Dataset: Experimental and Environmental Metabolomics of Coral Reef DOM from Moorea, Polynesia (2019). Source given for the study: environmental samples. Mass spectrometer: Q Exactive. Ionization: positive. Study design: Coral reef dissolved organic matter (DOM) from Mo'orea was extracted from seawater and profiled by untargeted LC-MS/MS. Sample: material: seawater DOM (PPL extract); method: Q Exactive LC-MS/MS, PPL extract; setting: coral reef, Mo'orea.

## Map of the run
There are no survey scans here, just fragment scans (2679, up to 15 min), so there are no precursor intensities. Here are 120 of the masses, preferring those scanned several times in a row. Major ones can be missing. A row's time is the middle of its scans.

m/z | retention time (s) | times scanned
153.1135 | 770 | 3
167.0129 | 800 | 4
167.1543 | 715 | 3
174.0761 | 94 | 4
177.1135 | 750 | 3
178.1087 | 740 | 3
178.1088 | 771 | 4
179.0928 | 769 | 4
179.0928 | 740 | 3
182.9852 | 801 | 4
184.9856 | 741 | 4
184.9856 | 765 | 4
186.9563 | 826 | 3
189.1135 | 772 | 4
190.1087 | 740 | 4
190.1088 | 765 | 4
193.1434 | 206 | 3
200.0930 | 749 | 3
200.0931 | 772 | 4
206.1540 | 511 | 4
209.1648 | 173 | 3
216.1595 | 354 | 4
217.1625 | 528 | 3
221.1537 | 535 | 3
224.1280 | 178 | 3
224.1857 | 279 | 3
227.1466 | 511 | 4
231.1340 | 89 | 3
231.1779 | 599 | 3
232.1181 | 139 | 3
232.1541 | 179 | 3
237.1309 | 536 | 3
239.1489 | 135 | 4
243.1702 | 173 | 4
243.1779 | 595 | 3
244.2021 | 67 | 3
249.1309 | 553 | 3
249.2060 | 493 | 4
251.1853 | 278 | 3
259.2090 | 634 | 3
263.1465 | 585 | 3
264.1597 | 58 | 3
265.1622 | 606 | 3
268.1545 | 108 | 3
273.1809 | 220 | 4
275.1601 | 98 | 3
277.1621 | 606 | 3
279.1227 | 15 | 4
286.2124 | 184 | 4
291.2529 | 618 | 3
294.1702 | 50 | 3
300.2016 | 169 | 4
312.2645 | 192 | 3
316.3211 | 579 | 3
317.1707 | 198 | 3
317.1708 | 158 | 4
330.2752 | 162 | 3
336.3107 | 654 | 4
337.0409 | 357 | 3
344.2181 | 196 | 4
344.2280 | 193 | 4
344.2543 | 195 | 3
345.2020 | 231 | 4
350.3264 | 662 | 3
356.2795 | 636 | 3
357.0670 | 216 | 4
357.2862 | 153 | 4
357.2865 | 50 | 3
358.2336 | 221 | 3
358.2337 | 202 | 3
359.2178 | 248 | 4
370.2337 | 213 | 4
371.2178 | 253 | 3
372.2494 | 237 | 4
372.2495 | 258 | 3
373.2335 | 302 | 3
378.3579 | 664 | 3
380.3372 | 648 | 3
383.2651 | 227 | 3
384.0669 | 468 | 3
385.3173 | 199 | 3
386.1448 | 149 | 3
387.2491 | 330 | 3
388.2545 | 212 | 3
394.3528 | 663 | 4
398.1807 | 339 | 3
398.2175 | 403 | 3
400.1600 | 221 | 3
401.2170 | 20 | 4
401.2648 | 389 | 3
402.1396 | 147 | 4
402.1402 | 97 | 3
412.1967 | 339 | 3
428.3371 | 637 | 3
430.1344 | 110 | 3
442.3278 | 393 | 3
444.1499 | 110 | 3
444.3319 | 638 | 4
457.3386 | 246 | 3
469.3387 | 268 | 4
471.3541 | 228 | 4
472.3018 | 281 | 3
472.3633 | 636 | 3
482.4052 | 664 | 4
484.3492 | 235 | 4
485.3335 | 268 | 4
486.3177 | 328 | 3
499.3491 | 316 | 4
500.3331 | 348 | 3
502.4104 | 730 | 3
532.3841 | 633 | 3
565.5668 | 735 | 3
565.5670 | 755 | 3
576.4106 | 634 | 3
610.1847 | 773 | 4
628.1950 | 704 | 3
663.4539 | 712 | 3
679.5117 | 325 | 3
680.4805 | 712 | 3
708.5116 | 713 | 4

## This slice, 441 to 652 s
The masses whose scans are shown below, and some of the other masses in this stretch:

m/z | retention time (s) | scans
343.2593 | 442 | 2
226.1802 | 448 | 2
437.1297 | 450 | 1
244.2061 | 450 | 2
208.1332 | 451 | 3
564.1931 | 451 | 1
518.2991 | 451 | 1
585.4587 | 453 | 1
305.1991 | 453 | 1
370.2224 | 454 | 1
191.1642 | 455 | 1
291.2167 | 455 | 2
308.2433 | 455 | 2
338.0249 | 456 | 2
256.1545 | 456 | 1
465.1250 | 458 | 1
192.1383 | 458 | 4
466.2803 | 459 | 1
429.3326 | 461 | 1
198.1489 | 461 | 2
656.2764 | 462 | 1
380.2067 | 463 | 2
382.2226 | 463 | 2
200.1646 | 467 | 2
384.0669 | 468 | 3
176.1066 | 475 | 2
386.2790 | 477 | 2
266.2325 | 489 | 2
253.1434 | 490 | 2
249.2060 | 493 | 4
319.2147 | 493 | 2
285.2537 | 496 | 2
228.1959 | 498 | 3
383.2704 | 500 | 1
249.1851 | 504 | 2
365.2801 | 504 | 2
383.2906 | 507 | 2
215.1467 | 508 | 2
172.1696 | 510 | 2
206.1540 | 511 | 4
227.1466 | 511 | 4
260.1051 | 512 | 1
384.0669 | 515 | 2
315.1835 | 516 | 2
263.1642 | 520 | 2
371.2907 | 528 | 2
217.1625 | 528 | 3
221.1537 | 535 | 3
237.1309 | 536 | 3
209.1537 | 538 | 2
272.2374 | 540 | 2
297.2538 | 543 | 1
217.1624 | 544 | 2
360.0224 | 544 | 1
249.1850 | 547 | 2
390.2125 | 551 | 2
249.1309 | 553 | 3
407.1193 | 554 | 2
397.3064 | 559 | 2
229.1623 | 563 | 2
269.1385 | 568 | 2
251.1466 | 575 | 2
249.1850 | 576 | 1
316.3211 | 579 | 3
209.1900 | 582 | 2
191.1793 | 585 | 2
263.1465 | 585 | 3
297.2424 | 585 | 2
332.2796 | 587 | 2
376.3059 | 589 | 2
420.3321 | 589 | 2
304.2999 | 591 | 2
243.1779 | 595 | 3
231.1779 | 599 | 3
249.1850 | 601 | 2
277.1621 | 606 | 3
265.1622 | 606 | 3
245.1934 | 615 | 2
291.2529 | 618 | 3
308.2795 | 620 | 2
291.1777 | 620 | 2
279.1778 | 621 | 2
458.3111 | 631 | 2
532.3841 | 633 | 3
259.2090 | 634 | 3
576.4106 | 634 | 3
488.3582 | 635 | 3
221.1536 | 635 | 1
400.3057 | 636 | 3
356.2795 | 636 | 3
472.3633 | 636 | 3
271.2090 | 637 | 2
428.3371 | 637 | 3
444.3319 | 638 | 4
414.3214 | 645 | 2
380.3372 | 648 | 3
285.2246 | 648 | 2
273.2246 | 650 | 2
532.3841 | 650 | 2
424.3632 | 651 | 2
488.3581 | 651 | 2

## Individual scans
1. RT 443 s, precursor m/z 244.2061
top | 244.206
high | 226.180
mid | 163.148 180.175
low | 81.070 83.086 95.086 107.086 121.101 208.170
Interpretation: Composition C17H26N+; not identified further. This scan alone may not settle the call.

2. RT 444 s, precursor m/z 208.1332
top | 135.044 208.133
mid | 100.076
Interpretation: Composition C12H18NO2+; not identified further. Likely class: Benzene and substituted derivatives.
Peak formulas, by exact mass:
- m/z 208.133 precursor
- m/z 135.044 C8H7O2+ (loss of C4H11N)
- m/z 100.076 C5H10NO+

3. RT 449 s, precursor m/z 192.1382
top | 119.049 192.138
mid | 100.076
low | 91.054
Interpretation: [M+H]+ of C12H17NO: DEET, CCN(CC)C(=O)c1cccc(C)c1. Likely class: Benzene and substituted derivatives.
Structure candidates for C12H17NO [M+H]+, most likely first:
- DEET, CCN(CC)C(=O)c1cccc(C)c1 (0.94)
- something else (0.06)
Peak formulas, by exact mass:
- m/z 192.138 precursor
- m/z 119.049 C8H7O+ from *C(=O)c1cccc(C)c1
- m/z 100.076 C5H10NO+ from *C(=O)N(CC)CC

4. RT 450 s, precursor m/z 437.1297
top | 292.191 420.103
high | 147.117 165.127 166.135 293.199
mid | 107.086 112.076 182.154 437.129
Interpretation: Candidate ion formulas, none certain: C21H26ClN2O4S+, score 0.41. Neutral losses: NH3 to 420.103. Low-mass fragments fit 165.127 C11H17O+, 147.117 C11H15+, 112.076 C6H10NO+, 107.086 C8H11+.

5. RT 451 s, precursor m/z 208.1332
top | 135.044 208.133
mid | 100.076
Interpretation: Composition C12H18NO2+; not identified further. Likely class: Benzene and substituted derivatives.
Peak formulas, by exact mass:
- m/z 208.133 precursor
- m/z 135.044 C8H7O2+ (loss of C4H11N)
- m/z 100.076 C5H10NO+

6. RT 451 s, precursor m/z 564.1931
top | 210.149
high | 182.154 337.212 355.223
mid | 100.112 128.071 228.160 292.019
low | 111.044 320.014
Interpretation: Low-mass fragments fit 128.071 C6H10NO2+, 111.044 C6H7O2+, 100.112 C6H14N+.

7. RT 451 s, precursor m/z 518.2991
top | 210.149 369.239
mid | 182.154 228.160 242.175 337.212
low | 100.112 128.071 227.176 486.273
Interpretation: Low-mass fragments fit 128.071 C6H10NO2+, 100.112 C6H14N+.

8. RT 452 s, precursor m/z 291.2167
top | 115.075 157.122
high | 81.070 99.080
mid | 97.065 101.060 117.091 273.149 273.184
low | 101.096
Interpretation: C15H31O5+; most likely C15H30O5 as [M+H]+. No structure assigned.
Peak formulas, by exact mass:
- m/z 157.122 C9H17O2+
- m/z 117.091 C6H13O2+
- m/z 115.075 C6H11O2+
- m/z 101.096 C6H13O+
- m/z 101.060 C5H9O2+
- m/z 99.080 C6H11O+
- m/z 97.065 C6H9O+
- m/z 81.070 C6H9+

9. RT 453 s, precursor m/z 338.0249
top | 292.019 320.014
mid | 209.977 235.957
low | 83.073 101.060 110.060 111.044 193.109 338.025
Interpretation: Candidate ion formulas, none certain: C15H13ClNO4S+, score 0.64. If right, neutral C15H12ClNO4S, [M+H]+. If C15H13ClNO4S+: peaks explained: 320.014 C15H11ClNO3S+, 292.019 C14H11ClNO2S+, 209.977 C9H5ClNOS+, 110.060 C6H8NO+. Neutral losses: H2O to 320.014, CH2O2 to 292.019.

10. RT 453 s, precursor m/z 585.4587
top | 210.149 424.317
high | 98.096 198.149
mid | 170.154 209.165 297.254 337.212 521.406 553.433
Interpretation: Candidate ion formulas, none certain: C31H61N4O6+, score 0.38. Neutral losses: CH4O to 553.433. Low-mass fragments fit 170.154 C10H20NO+, 98.096 C6H12N+.

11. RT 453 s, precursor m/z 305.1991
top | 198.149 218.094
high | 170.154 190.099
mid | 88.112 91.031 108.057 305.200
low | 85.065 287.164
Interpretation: Tentative composition C19H26N2Na+. This ion alone may not settle the call. Some main peaks are unassigned, so the spectrum may be mixed.

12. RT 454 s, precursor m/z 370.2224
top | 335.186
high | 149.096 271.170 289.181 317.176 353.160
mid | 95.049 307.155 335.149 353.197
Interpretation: C19H32NO6+; most likely C19H28O6 as [M+NH4]+. No structure assigned.
Peak formulas, by exact mass:
- m/z 317.176 C19H25O4+ (loss of 2 H2O + NH3)
- m/z 307.155 C17H23O5+
- m/z 289.181 C18H25O3+
- m/z 271.170 C18H23O2+
- m/z 149.096 C10H13O+
- m/z 95.049 C6H7O+

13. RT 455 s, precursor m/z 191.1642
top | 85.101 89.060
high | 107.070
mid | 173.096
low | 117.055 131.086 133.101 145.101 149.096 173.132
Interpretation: C10H23O3+; most likely C10H22O3 as [M+H]+. No structure assigned. Likely class: Organooxygen compounds.
Structure candidates for C10H22O3 [M+H]+, most likely first:
- 2-[2-(Hexyloxy)ethoxy]ethanol, CCCCCCOCCOCCO (0.29)
- 2-[2-(3-methylpentoxy)ethoxy]ethanol, CCC(C)CCOCCOCCO (0.04)
- something else (0.67)
Peak formulas, by exact mass:
- m/z 107.070 C4H11O3+ (loss of C6H12)
- m/z 89.060 C4H9O2+
- m/z 85.101 C6H13+

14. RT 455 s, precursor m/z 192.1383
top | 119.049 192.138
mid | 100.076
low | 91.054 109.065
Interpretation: [M+H]+ of C12H17NO: DEET, CCN(CC)C(=O)c1cccc(C)c1. Likely class: Benzene and substituted derivatives.
Structure candidates for C12H17NO [M+H]+, most likely first:
- DEET, CCN(CC)C(=O)c1cccc(C)c1 (0.94)
- something else (0.06)
Peak formulas, by exact mass:
- m/z 192.138 precursor
- m/z 119.049 C8H7O+ from *C(=O)c1cccc(C)c1
- m/z 100.076 C5H10NO+ from *C(=O)N(CC)CC

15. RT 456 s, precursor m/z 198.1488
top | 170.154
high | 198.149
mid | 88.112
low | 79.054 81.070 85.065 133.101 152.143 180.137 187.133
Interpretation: Composition C11H20NO2+; not identified further.
Peak formulas, by exact mass:
- m/z 198.149 precursor
- m/z 170.154 C10H20NO+ (loss of CO)
- m/z 152.143 C10H18N+ (loss of CH2O2)
- m/z 88.112 C5H14N+
- m/z 85.065 C5H9O+
- m/z 81.070 C6H9+

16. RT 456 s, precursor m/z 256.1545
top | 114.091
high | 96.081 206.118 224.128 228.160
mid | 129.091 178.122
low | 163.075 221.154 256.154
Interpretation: Composition C13H22NO4+; not identified further.
Peak formulas, by exact mass:
- m/z 256.154 precursor
- m/z 228.160 C12H22NO3+ (loss of CO)
- m/z 224.128 C12H18NO3+ (loss of CH4O)
- m/z 206.118 C12H16NO2+
- m/z 178.122 C11H16NO+ (loss of C2H6O3)
- m/z 163.075 C10H11O2+
- m/z 129.091 C7H13O2+
- m/z 114.091 C6H12NO+
- m/z 96.081 C6H10N+

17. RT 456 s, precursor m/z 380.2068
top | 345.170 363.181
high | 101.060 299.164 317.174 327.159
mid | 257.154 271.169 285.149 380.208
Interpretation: C20H30NO6+; most likely C20H26O6 as [M+NH4]+. No structure assigned.
Peak formulas, by exact mass:
- m/z 380.208 precursor
- m/z 363.181 C20H27O6+ (loss of NH3)
- m/z 345.170 C20H25O5+ (loss of H2O + NH3)
- m/z 327.159 C20H23O4+ (loss of 2 H2O + NH3)
- m/z 317.174 C19H25O4+ (loss of CH5NO2)
- m/z 299.164 C19H23O3+
- m/z 285.149 C18H21O3+
- m/z 271.169 C18H23O2+
- m/z 257.154 C17H21O2+
- m/z 101.060 C5H9O2+

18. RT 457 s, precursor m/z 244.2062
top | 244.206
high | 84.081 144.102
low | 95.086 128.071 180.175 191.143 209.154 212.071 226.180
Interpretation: Low-mass fragments fit 84.081 C5H10N+. Possible markers: 84.081 (lysine or pipecolate immonium).

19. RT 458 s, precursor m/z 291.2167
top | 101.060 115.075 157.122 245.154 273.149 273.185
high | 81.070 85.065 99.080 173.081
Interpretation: Tentative composition C15H31O5+. This scan alone may not settle the call.
Peak formulas, by exact mass:
- m/z 157.122 C9H17O2+
- m/z 115.075 C6H11O2+
- m/z 101.060 C5H9O2+
- m/z 99.080 C6H11O+
- m/z 85.065 C5H9O+
- m/z 81.070 C6H9+

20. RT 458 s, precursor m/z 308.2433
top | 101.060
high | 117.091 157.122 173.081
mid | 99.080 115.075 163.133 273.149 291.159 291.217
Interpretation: Comes out with scan 8, and together they fit one molecule, C15H30O5, as [M+H]+ there and [M+NH4]+ here. So this ion is probably C15H34NO5+.
Peak formulas, by exact mass:
- m/z 291.217 C15H31O5+ (loss of NH3)
- m/z 163.133 C8H19O3+
- m/z 157.122 C9H17O2+
- m/z 117.091 C6H13O2+
- m/z 115.075 C6H11O2+
- m/z 101.060 C5H9O2+
- m/z 99.080 C6H11O+

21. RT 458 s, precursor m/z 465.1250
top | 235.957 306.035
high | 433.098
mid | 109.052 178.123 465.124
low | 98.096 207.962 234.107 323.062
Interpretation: Candidate ion formulas, none certain: C22H26ClN2O5S+, score 0.13. Neutral losses: CH4O to 433.098. Low-mass fragments fit 98.096 C6H12N+.

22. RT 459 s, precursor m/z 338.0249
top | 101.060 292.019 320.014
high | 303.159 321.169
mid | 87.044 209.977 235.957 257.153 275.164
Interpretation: Candidate ion formulas, none certain: C15H13ClNO4S+, score 0.46. Neutral losses: H2O to 320.014, CH2O2 to 292.019. Low-mass fragments fit 101.060 C5H9O2+, 87.044 C4H7O2+.

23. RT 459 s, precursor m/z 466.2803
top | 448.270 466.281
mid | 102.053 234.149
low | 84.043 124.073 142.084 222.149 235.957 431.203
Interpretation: Composition C25H40NO7+; not identified further. This scan alone may not settle the call.
Peak formulas, by exact mass:
- m/z 466.281 precursor
- m/z 448.270 C25H38NO6+ (loss of H2O)
- m/z 234.149 C14H20NO2+
- m/z 222.149 C13H20NO2+

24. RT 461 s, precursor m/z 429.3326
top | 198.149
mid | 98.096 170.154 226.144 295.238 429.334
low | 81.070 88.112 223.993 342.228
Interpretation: Candidate ion formulas, none certain: C23H45N2O5+, score 0.73. If right, neutral C23H44N2O5, [M+H]+. If C23H45N2O5+: fragments: 342.228 C18H32NO5+, 295.238 C17H31N2O2+, 226.144 C12H20NO3+, 198.149 C11H20NO2+, 170.154 C10H20NO+, 98.096 C6H12N+, 88.112 C5H14N+, 81.070 C6H9+.

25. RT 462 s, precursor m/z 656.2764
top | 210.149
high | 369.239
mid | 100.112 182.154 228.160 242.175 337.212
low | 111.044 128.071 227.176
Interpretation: Low-mass fragments fit 128.071 C6H10NO2+, 111.044 C6H7O2+, 100.112 C6H14N+.

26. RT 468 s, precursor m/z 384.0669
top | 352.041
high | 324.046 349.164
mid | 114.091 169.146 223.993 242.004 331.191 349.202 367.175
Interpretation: Neutral losses: CH4O to 352.041, C2H4O2 to 324.046. Low-mass fragments fit 114.091 C6H12NO+.

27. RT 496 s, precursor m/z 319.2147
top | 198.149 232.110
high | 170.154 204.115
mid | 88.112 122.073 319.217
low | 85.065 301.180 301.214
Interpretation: Low-mass fragments fit 170.154 C10H20NO+, 88.112 C5H14N+, 85.065 C5H9O+.

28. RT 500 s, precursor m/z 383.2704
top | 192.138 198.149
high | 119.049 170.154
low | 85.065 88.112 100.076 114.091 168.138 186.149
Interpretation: Possibly a dimer of the ion at 192.138. Candidate ion formulas, none certain: C24H35N2O2+, score 0.15. Low-mass fragments fit 170.154 C10H20NO+, 114.091 C6H12NO+, 88.112 C5H14N+.

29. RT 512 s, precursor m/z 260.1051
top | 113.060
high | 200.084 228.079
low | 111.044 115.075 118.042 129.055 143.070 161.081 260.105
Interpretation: Candidate ion formulas, none certain: C11H19NO4P+, score 0.28. Neutral losses: CH4O to 228.079, C2H4O2 to 200.084. Low-mass fragments fit 113.060 C6H9O2+, 111.044 C6H7O2+.

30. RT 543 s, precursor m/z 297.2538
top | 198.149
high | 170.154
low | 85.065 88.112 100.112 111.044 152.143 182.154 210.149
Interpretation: [M+H]+ of C17H32N2O2; probably 2-(N-butylpropionamido)-N-cyclohexylbutanamide, CCCCN(C(=O)CC)C(CC)C(=O)NC1CCCCC1 or a near isomer.
Structure candidates for C17H32N2O2 [M+H]+, most likely first:
- 2-(N-butylpropionamido)-N-cyclohexylbutanamide, CCCCN(C(=O)CC)C(CC)C(=O)NC1CCCCC1 (0.17)
- something else (0.83)
Peak formulas, by exact mass:
- m/z 210.149 C12H20NO2+ (loss of C5H13N)
- m/z 198.149 C11H20NO2+ (loss of C6H13N)
- m/z 170.154 C10H20NO+
- m/z 100.112 C6H14N+
- m/z 88.112 C5H14N+
- m/z 85.065 C5H9O+

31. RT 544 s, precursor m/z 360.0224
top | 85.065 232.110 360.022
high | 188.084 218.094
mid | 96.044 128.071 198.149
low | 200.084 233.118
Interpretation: Candidate ion formulas, none certain: C15H16Cl2NO3S+, score 0.16. Low-mass fragments fit 128.071 C6H10NO2+, 96.044 C5H6NO+, 85.065 C5H9O+.

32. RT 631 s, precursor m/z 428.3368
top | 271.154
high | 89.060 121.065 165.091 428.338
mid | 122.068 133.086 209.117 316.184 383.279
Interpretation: C24H46NO5+; most likely C24H42O5 as [M+NH4]+. No structure assigned. Likely class: Benzene and substituted derivatives.
Peak formulas, by exact mass:
- m/z 428.338 precursor
- m/z 383.279 C22H39O5+ (loss of C2H7N)
- m/z 271.154 C14H23O5+
- m/z 209.117 C12H17O3+
- m/z 165.091 C10H13O2+
- m/z 121.065 C8H9O+

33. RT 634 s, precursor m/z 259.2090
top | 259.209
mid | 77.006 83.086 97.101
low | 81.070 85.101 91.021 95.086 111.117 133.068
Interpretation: C15H31OS+; most likely C15H30OS as [M+H]+. No structure assigned.
Peak formulas, by exact mass:
- m/z 259.209 precursor
- m/z 133.068 C6H13OS+
- m/z 111.117 C8H15+
- m/z 97.101 C7H13+
- m/z 95.086 C7H11+
- m/z 91.021 C3H7OS+
- m/z 85.101 C6H13+
- m/z 83.086 C6H11+
- m/z 81.070 C6H9+
- m/z 77.006 C2H5OS+

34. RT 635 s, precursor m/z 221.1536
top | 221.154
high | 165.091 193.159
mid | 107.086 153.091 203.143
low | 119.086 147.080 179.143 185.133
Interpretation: Composition C14H21O2+; not identified further.
Peak formulas, by exact mass:
- m/z 221.154 precursor
- m/z 203.143 C14H19O+ (loss of H2O)
- m/z 193.159 C13H21O+ (loss of CO)
- m/z 185.133 C14H17+ (loss of 2 H2O)
- m/z 179.143 C12H19O+ (loss of C2H2O)
- m/z 165.091 C10H13O2+ (loss of C4H8)
- m/z 153.091 C9H13O2+ (loss of C5H8)
- m/z 147.080 C10H11O+ (loss of C4H10O)
- m/z 119.086 C9H11+
- m/z 107.086 C8H11+

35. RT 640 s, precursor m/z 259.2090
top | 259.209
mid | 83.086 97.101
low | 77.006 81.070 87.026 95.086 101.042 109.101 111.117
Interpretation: C15H31OS+; most likely C15H30OS as [M+H]+. No structure assigned.
Peak formulas, by exact mass:
- m/z 259.209 precursor
- m/z 111.117 C8H15+
- m/z 109.101 C8H13+
- m/z 101.042 C5H9S+
- m/z 97.101 C7H13+
- m/z 95.086 C7H11+
- m/z 87.026 C4H7S+
- m/z 83.086 C6H11+
- m/z 81.070 C6H9+
- m/z 77.006 C2H5OS+

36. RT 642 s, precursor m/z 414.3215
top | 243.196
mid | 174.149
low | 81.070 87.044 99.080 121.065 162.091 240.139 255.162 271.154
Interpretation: Composition C23H44NO5+; not identified further.
Peak formulas, by exact mass:
- m/z 271.154 C14H23O5+
- m/z 243.196 C14H27O3+
- m/z 174.149 C9H20NO2+
- m/z 162.091 C10H12NO+
- m/z 121.065 C8H9O+
- m/z 99.080 C6H11O+
- m/z 87.044 C4H7O2+
- m/z 81.070 C6H9+

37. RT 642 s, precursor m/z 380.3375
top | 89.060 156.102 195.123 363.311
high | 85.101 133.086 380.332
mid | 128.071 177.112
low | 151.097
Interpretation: Composition C20H46NO5+; not identified further. Likely class: Organooxygen compounds.
Peak formulas, by exact mass:
- m/z 363.311 C20H43O5+ (loss of NH3)
- m/z 195.123 C8H19O5+
- m/z 156.102 C8H14NO2+
- m/z 151.097 C6H15O4+
- m/z 85.101 C6H13+

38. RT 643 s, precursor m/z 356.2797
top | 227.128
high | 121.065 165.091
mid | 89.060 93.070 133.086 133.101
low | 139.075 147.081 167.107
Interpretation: Composition C20H38NO4+; not identified further. Likely class: Benzene and substituted derivatives.
Peak formulas, by exact mass:
- m/z 227.128 C12H19O4+
- m/z 167.107 C10H15O2+
- m/z 165.091 C10H13O2+
- m/z 147.081 C10H11O+
- m/z 139.075 C8H11O2+
- m/z 133.101 C10H13+
- m/z 121.065 C8H9O+
- m/z 93.070 C7H9+

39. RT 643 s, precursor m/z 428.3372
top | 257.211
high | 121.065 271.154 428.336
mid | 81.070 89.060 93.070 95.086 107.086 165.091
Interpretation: Composition C24H46NO5+; not identified further.
Peak formulas, by exact mass:
- m/z 428.336 precursor
- m/z 271.154 C14H23O5+
- m/z 257.211 C15H29O3+
- m/z 165.091 C10H13O2+
- m/z 121.065 C8H9O+
- m/z 107.086 C8H11+
- m/z 95.086 C7H11+
- m/z 93.070 C7H9+
- m/z 81.070 C6H9+

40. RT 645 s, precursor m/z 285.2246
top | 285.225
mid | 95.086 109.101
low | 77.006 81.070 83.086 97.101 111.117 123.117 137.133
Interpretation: C17H33OS+; most likely C17H32OS as [M+H]+. No structure assigned.
Peak formulas, by exact mass:
- m/z 285.225 precursor
- m/z 137.133 C10H17+
- m/z 123.117 C9H15+
- m/z 111.117 C8H15+
- m/z 109.101 C8H13+
- m/z 97.101 C7H13+
- m/z 95.086 C7H11+
- m/z 83.086 C6H11+
- m/z 81.070 C6H9+
- m/z 77.006 C2H5OS+

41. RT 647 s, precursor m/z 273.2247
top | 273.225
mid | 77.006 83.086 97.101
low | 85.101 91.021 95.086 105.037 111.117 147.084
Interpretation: C16H33OS+; most likely C16H32OS as [M+H]+. No structure assigned.
Peak formulas, by exact mass:
- m/z 273.225 precursor
- m/z 147.084 C7H15OS+
- m/z 111.117 C8H15+
- m/z 105.037 C4H9OS+
- m/z 97.101 C7H13+
- m/z 95.086 C7H11+
- m/z 91.021 C3H7OS+
- m/z 85.101 C6H13+
- m/z 83.086 C6H11+
- m/z 77.006 C2H5OS+

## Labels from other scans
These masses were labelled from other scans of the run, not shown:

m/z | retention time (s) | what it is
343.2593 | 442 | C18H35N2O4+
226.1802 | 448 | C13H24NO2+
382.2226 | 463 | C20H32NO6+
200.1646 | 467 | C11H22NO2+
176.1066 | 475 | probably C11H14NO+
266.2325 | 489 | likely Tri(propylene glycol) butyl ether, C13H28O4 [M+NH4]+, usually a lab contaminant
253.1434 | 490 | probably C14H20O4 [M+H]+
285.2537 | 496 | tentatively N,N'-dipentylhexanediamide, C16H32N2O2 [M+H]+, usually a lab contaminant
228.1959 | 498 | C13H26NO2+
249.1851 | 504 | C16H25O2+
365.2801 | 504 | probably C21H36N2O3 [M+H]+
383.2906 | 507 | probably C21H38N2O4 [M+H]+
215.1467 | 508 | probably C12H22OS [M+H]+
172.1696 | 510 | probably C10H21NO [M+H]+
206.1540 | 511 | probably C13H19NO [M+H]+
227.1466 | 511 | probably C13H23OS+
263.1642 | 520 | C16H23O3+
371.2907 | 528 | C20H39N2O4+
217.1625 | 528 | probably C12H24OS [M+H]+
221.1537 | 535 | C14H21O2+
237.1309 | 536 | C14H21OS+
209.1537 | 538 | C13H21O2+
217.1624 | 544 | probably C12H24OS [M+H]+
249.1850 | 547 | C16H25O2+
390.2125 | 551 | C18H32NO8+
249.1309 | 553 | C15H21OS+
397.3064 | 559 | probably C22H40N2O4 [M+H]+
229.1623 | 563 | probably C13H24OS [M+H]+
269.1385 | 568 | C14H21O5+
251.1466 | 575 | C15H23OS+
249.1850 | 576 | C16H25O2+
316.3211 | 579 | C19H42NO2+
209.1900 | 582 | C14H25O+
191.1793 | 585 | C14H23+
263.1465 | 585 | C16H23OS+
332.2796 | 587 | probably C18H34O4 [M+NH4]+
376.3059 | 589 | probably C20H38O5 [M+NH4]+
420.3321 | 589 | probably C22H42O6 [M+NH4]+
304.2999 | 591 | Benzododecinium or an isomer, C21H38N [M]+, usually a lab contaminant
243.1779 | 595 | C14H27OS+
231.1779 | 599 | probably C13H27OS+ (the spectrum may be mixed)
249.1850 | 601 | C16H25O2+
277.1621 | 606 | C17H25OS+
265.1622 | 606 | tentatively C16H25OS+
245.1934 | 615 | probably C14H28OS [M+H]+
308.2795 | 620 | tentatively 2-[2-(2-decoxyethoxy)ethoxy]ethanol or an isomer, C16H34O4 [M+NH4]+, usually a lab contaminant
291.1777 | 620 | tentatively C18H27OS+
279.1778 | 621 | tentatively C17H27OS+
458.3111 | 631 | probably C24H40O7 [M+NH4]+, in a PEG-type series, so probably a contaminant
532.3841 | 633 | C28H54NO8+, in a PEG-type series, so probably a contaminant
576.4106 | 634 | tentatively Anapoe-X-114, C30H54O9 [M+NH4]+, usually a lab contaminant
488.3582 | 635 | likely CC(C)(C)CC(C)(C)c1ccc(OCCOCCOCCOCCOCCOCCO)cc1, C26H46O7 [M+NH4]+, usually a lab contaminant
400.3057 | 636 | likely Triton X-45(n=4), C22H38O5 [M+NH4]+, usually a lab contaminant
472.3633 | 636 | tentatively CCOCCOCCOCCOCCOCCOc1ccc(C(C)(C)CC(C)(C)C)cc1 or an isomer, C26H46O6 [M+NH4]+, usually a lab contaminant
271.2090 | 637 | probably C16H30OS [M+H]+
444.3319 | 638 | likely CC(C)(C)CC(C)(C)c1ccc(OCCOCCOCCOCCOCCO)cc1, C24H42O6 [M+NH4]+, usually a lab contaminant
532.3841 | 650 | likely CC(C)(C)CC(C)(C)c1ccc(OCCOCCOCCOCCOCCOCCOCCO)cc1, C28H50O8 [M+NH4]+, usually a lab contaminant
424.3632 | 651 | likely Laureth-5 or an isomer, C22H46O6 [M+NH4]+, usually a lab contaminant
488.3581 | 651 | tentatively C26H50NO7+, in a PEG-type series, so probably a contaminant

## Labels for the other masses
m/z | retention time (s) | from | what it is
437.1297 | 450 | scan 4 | unassigned
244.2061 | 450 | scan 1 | probably C17H26N+
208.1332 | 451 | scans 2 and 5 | C12H18NO2+
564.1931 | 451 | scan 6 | unassigned
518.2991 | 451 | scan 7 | unassigned
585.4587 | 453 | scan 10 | unassigned
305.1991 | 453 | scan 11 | tentatively C19H26N2Na+ (the spectrum may be mixed)
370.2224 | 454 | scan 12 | probably C19H28O6 [M+NH4]+
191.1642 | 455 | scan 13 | probably C10H22O3 [M+H]+
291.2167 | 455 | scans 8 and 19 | probably C15H30O5 [M+H]+
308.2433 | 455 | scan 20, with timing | probably [M+NH4]+ of the molecule that gives 291.2167 (C15H30O5)
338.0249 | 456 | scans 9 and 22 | unassigned
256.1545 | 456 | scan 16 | C13H22NO4+
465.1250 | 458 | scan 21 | unassigned
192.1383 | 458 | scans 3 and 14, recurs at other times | DEET, C12H17NO [M+H]+ (perhaps background, or a peak's tail)
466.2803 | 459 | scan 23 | probably C25H40NO7+
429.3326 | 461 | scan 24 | unassigned
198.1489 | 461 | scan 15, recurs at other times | C11H20NO2+ (perhaps background, or a peak's tail)
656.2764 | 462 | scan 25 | unassigned
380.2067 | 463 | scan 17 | probably C20H26O6 [M+NH4]+
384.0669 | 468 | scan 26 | unassigned
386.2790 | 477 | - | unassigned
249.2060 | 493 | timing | probably [M+H]+ of the molecule that gives 266.2325 (likely Tri(propylene glycol) butyl ether), usually a lab contaminant
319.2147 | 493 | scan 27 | unassigned
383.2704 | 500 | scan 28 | unassigned
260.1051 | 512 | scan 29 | unassigned
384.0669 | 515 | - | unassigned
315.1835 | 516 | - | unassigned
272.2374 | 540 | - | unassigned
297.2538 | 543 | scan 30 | likely 2-(N-butylpropionamido)-N-cyclohexylbutanamide or an isomer, C17H32N2O2 [M+H]+
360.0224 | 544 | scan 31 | unassigned
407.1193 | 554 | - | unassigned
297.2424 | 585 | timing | probably [M+H-H2O]+ of the molecule that gives 332.2796 (C18H34O4)
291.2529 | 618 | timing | probably [M+H]+ of the molecule that gives 308.2795 (tentatively 2-[2-(2-decoxyethoxy)ethoxy]ethanol or an isomer), usually a lab contaminant
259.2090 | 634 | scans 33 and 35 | probably C15H30OS [M+H]+
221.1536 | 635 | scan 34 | C14H21O2+
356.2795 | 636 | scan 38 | C20H38NO4+, in a PEG-type series, so probably a contaminant
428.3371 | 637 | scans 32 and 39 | probably C24H42O5 [M+NH4]+, in a PEG-type series, so probably a contaminant
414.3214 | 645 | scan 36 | C23H44NO5+
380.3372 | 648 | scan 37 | C20H46NO5+
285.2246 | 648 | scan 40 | probably C17H32OS [M+H]+
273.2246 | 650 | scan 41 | probably C16H32OS [M+H]+

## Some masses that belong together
- At 455 s, 2 masses probably come from one molecule, C15H30O5: 291.2167 [M+H]+ and 308.2433 [M+NH4]+.
- At 489 s, 2 masses probably come from one molecule, likely Tri(propylene glycol) butyl ether (C13H28O4), usually a lab contaminant: 266.2325 [M+NH4]+ and 249.2060 [M+H]+.
- At 587 s, 2 masses probably come from one molecule, C18H34O4: 332.2796 [M+NH4]+ and 297.2424 [M+H-H2O]+.
- At 620 s, 2 masses probably come from one molecule, tentatively 2-[2-(2-decoxyethoxy)ethoxy]ethanol or an isomer (C16H34O4), usually a lab contaminant: 308.2795 [M+NH4]+ and 291.2529 [M+H]+.